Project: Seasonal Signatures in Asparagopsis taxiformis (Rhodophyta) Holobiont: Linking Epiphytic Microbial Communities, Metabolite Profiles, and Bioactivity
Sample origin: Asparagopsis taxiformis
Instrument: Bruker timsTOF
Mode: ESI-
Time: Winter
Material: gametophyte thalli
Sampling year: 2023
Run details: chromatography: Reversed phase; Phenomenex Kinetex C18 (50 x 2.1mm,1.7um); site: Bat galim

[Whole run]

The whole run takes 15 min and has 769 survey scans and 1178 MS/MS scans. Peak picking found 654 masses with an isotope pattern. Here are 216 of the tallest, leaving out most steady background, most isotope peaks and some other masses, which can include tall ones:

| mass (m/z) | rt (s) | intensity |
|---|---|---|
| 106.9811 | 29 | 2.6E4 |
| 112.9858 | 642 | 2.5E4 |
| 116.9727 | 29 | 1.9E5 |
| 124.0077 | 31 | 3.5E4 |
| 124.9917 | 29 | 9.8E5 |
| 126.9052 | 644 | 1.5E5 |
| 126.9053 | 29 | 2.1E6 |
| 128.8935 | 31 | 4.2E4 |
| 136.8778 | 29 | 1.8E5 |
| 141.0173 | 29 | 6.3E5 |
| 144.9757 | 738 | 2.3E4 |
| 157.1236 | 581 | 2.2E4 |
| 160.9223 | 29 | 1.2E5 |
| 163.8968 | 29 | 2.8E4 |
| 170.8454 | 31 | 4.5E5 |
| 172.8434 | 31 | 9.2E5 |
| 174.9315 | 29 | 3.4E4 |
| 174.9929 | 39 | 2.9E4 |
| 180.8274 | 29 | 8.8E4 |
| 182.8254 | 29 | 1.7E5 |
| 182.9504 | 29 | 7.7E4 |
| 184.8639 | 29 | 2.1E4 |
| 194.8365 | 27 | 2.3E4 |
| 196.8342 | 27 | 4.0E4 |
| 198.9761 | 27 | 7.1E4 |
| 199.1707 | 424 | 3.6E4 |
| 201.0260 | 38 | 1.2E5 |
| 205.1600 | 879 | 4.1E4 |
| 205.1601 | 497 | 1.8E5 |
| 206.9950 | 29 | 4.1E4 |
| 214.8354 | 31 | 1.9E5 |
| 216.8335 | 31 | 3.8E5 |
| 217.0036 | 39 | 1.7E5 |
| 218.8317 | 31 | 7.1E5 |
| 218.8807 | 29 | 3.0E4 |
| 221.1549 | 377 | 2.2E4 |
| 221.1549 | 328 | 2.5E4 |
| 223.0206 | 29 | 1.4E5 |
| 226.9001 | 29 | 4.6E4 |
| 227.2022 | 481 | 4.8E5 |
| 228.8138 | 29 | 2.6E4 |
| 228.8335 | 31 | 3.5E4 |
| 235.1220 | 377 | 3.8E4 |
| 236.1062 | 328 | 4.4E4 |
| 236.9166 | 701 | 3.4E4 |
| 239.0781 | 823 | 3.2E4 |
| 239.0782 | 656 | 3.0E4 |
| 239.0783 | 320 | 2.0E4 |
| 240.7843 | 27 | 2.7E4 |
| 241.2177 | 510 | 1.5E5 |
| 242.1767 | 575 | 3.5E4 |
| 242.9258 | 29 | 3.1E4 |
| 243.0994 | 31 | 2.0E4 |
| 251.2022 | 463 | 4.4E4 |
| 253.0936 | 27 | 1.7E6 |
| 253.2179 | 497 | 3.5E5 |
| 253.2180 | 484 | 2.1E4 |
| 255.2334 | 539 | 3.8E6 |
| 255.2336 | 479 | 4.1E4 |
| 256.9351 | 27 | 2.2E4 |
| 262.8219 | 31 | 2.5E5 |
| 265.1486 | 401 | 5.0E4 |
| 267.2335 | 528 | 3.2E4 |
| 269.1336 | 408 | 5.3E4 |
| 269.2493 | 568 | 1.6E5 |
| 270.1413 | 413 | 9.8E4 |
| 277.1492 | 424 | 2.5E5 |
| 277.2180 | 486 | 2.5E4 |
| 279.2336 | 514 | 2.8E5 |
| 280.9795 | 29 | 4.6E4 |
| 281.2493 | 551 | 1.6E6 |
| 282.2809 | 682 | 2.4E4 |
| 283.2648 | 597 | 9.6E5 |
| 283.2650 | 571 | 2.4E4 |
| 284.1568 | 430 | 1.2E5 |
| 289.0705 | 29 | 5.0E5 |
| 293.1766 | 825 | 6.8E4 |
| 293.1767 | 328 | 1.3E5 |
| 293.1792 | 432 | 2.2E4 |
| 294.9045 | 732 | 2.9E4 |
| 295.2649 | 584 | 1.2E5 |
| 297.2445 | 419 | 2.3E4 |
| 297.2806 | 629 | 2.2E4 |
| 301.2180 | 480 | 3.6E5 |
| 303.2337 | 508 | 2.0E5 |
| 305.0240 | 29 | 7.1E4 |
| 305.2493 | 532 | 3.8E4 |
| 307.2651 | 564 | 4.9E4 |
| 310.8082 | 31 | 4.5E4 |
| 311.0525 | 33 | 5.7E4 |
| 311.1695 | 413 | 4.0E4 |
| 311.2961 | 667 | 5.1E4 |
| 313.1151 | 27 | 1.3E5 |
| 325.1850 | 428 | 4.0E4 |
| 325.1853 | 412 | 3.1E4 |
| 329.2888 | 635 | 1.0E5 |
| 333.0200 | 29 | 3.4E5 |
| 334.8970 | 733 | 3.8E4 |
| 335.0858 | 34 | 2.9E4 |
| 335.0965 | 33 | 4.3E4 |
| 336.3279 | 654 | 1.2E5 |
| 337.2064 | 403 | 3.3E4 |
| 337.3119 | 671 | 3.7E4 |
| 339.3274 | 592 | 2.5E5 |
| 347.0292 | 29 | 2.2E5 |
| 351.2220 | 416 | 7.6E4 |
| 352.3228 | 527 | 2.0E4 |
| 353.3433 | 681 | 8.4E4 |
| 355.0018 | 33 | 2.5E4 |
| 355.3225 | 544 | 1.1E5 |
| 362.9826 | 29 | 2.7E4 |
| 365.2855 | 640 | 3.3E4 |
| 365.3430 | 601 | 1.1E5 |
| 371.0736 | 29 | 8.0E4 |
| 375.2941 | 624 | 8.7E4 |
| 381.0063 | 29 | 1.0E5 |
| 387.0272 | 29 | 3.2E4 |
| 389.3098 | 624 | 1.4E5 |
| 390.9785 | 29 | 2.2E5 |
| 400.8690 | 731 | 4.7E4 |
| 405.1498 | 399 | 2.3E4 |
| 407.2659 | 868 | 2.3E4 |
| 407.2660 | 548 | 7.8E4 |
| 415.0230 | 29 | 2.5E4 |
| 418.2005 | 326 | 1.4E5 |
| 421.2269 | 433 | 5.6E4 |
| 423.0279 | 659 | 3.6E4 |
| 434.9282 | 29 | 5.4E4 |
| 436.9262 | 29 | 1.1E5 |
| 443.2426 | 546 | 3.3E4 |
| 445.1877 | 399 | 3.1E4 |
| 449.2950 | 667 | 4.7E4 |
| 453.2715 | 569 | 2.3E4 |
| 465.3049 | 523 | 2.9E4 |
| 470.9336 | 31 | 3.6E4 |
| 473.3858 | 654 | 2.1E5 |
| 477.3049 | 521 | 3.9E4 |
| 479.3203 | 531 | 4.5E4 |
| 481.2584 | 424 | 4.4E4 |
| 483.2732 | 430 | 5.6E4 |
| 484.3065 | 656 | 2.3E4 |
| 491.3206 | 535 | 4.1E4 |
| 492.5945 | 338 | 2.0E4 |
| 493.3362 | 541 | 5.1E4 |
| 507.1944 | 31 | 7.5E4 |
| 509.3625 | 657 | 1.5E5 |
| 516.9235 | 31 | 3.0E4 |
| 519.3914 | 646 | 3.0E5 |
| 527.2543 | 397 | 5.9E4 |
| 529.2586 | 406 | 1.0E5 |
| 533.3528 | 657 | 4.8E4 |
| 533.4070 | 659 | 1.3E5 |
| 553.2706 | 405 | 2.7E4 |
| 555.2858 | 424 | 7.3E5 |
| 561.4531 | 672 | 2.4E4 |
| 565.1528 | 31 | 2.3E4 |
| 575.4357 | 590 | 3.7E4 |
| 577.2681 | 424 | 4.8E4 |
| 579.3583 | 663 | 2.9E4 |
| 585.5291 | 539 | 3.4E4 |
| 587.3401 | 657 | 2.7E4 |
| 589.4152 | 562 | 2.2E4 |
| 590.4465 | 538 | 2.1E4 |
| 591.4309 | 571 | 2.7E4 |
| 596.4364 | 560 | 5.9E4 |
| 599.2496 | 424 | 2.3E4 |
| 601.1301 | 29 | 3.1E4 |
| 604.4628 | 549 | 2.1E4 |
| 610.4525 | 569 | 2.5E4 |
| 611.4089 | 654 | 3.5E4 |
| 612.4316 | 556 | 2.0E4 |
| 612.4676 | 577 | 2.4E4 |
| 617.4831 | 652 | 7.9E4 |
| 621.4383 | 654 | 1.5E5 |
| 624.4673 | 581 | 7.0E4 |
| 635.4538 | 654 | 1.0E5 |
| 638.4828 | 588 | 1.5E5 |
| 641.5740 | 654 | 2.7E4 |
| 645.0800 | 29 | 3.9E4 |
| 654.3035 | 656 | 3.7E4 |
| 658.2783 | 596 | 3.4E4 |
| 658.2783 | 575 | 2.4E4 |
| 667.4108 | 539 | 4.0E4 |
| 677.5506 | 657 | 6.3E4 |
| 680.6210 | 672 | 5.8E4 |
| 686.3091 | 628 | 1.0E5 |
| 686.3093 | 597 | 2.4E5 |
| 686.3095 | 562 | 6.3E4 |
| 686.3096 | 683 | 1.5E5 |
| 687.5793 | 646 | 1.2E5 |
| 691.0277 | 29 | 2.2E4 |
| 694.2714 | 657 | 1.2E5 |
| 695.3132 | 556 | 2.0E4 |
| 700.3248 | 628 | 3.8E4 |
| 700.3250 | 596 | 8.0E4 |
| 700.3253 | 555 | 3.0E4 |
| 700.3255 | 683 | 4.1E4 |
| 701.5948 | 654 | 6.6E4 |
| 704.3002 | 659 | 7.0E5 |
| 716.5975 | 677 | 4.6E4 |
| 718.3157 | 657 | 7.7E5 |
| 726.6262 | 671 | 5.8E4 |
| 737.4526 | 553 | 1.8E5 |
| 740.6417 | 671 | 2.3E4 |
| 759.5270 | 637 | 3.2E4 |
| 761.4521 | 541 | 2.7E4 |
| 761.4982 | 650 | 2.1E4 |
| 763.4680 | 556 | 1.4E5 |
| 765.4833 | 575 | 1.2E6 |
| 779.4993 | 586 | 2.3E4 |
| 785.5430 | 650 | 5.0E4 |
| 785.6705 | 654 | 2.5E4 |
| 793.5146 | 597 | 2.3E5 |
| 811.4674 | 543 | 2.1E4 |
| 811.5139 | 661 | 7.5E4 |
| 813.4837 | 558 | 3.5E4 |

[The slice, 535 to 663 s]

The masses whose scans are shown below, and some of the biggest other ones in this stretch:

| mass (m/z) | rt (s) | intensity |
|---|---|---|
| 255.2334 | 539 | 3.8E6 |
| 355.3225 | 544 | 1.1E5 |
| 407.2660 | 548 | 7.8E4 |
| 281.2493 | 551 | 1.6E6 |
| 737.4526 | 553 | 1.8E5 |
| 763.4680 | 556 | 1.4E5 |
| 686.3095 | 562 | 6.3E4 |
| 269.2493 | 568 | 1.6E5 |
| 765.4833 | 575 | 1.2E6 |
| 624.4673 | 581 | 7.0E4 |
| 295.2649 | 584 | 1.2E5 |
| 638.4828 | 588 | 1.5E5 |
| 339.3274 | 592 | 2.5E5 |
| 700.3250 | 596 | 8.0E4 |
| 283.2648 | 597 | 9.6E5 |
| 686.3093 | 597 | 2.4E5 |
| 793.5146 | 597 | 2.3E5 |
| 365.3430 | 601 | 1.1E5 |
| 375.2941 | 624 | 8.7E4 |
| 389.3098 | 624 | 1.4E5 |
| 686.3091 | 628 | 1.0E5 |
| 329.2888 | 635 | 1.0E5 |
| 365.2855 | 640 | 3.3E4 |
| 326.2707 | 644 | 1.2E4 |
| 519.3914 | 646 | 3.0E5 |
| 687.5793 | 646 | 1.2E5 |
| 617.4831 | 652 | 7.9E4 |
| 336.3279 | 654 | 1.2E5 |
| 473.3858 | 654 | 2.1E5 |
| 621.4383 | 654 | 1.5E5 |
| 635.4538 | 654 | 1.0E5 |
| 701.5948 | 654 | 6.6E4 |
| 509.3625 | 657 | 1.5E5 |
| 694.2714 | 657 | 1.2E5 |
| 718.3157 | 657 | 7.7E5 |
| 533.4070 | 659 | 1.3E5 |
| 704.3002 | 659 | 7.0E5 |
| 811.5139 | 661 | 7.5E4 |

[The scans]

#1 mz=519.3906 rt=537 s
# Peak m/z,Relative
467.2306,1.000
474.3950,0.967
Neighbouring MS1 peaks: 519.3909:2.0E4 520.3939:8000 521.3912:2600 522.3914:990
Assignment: Ion formula probably C28H55O8-. A better scan would help confirm this. Some main peaks are unassigned, so the spectrum may be mixed.

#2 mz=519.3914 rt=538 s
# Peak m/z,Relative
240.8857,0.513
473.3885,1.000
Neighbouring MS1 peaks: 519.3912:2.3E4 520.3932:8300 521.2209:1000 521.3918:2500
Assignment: Ion formula C28H55O8-; adduct and structure open. A better scan would help confirm this.

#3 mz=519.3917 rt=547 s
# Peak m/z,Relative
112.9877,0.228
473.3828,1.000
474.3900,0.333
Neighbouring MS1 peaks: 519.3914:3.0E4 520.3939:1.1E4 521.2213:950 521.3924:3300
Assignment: Ion formula C28H55O8-; adduct and structure open. A better scan would help confirm this.

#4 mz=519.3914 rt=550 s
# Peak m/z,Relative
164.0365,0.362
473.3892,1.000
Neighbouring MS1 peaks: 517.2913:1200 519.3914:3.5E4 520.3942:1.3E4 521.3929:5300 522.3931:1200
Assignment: Ion formula C28H55O8-; adduct and structure open. A better scan would help confirm this.

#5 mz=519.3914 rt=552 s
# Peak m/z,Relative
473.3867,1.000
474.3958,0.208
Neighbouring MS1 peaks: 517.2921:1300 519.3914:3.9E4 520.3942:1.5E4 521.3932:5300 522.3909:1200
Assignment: Ion formula C28H55O8-; adduct and structure open. Confidence 0.97.
Peak formulas, by exact mass: 473.3867: C27H53O6- (CH2O2 lost)

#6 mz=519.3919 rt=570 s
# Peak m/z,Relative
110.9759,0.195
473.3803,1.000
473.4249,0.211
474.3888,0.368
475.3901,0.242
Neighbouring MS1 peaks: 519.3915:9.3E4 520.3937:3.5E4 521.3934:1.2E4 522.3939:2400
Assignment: Ion formula C28H55O8-; adduct and structure open. A better scan would help confirm this.

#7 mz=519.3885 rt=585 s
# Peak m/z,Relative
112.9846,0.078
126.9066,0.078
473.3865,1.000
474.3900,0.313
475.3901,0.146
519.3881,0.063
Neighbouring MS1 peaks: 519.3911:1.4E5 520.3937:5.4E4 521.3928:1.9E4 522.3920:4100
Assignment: Ion formula probably C28H55O8-. Confidence 0.60.
Peak formulas, by exact mass: 473.3865: C27H53O6- (CH2O2 lost); 519.3881: C28H55O8- precursor

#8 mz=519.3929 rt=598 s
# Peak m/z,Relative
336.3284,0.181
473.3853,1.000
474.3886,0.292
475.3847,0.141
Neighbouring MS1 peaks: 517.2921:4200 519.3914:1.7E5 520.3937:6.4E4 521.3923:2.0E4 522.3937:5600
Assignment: Ion formula C28H55O8-; adduct and structure open. A better scan would help confirm this. Confidence 0.91.
Peak formulas, by exact mass: 473.3853: C27H53O6- (CH2O2 lost)

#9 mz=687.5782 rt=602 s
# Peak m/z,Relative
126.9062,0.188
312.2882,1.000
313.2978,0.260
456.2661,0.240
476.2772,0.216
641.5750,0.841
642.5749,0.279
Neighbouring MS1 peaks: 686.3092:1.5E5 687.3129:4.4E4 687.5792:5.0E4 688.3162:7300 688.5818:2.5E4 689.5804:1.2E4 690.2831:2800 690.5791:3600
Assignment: Ion formula probably C40H79O8-. A better scan would help confirm this. Some main peaks are unassigned, so the spectrum may be mixed. The spectrum may be mixed.

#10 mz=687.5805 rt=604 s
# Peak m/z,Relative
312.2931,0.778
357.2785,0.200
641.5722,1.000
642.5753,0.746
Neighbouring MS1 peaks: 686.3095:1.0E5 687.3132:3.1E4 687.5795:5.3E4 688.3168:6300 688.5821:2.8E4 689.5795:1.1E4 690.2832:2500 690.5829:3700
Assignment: Ion formula probably C40H79O8-. A better scan would help confirm this.

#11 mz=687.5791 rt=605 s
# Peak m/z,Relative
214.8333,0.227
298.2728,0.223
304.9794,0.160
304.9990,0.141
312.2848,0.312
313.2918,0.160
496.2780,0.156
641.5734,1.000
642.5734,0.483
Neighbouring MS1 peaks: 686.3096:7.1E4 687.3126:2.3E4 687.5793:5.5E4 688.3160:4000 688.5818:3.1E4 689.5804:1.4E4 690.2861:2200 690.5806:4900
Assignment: Ion formula probably C40H79O8-. A better scan would help confirm this.

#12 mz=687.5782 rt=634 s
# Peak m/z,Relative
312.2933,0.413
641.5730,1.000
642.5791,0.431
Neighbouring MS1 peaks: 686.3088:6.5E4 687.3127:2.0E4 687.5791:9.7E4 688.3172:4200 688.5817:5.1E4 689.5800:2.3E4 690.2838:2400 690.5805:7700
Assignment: Likely inorganic or metal-containing ion. Confidence 0.80.

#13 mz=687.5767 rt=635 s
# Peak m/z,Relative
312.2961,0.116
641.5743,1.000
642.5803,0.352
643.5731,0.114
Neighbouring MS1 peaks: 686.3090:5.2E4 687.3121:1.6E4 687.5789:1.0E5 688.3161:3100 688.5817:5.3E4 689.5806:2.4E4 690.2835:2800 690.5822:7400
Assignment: Likely inorganic or metal-containing ion. Confidence 0.80.

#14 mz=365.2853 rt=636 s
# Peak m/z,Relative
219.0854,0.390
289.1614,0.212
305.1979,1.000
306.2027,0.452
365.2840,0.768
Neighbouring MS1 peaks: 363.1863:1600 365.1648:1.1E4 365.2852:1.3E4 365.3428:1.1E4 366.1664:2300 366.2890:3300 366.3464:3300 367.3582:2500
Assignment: Ion formula C26H37O-; adduct and structure open. Another ion of the same compound would help confirm this. Some main peaks are unassigned, so the spectrum may be mixed. The spectrum may be mixed.

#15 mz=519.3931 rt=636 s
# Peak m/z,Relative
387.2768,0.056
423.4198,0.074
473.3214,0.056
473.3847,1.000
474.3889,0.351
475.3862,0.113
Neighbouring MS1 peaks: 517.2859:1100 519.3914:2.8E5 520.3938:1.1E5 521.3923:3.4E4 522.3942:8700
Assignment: Ion formula probably C28H55O8-. A better scan would help confirm this. Confidence 0.84.
Peak formulas, by exact mass: 387.2768: C21H39O6- (C7H16O2 lost); 473.3847: C27H53O6- (CH2O2 lost)

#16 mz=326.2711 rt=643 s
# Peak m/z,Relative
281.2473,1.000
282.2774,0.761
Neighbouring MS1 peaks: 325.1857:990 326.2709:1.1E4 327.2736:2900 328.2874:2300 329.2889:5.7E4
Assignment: Ion formula C19H36NO3-; adduct and structure open. A better scan would help confirm this.

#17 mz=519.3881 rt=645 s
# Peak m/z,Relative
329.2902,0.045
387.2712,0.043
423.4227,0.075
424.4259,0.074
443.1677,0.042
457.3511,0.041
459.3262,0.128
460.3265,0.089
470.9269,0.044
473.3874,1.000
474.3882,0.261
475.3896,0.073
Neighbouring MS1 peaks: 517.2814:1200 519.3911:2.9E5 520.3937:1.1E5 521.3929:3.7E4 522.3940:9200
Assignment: Ion formula probably C28H55O8-. A better scan would help confirm this.

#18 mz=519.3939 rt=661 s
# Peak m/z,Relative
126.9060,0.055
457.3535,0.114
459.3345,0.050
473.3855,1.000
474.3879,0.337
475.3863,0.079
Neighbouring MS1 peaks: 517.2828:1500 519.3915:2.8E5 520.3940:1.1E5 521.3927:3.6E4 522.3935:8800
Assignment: Ion formula probably C28H55O8-. Confidence 0.72.
Peak formulas, by exact mass: 457.3535: C26H49O6- (C2H6O2 lost); 459.3345: C25H47O7- (C3H8O lost); 473.3855: C27H53O6- (CH2O2 lost)

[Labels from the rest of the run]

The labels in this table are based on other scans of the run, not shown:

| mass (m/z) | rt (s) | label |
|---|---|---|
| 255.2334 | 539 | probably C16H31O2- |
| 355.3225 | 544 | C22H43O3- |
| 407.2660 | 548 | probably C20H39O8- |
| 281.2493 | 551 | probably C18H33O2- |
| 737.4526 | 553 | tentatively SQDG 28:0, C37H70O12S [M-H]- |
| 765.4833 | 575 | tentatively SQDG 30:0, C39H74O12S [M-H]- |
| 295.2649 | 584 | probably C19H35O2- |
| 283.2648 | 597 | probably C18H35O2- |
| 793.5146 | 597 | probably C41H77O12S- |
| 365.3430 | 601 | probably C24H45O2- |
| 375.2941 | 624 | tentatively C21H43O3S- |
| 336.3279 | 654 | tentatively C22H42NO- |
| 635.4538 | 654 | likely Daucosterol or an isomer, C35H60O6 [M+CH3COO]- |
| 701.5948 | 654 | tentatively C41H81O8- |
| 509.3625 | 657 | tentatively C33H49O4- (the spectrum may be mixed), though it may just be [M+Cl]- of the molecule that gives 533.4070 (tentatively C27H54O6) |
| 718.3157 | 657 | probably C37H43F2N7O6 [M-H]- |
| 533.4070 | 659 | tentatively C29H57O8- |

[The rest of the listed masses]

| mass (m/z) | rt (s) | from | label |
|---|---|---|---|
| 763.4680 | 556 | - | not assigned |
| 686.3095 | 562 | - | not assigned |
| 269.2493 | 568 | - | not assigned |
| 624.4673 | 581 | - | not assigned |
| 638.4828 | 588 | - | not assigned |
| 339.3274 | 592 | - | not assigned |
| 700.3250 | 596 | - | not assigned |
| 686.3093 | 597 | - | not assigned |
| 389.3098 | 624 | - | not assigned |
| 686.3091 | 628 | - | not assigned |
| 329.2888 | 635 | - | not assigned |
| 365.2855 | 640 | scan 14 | probably C26H37O- (the spectrum may be mixed) |
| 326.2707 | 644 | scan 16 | probably C19H36NO3- |
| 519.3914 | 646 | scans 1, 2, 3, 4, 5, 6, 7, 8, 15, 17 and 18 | tentatively C28H55O8- (the spectrum may be mixed) |
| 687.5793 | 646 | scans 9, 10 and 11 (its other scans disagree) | tentatively C40H79O8- (the spectrum may be mixed) |
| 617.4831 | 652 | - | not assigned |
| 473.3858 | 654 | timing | probably [M-H]- of the molecule that gives 533.4070 (tentatively C27H54O6) |
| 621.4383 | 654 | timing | probably [M+HCOO]- of the molecule that gives 635.4538 (likely Daucosterol or an isomer) |
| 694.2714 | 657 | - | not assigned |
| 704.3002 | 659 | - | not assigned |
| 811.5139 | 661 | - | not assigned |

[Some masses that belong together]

- At 654 s, 2 masses probably come from one molecule, likely Daucosterol or an isomer (C35H60O6): 635.4538 [M+CH3COO]- and 621.4383 [M+HCOO]-.
- At 659 s, 2 masses probably come from one molecule, C27H54O6: 533.4070 [M+CH3COO]- and 473.3858 [M-H]-.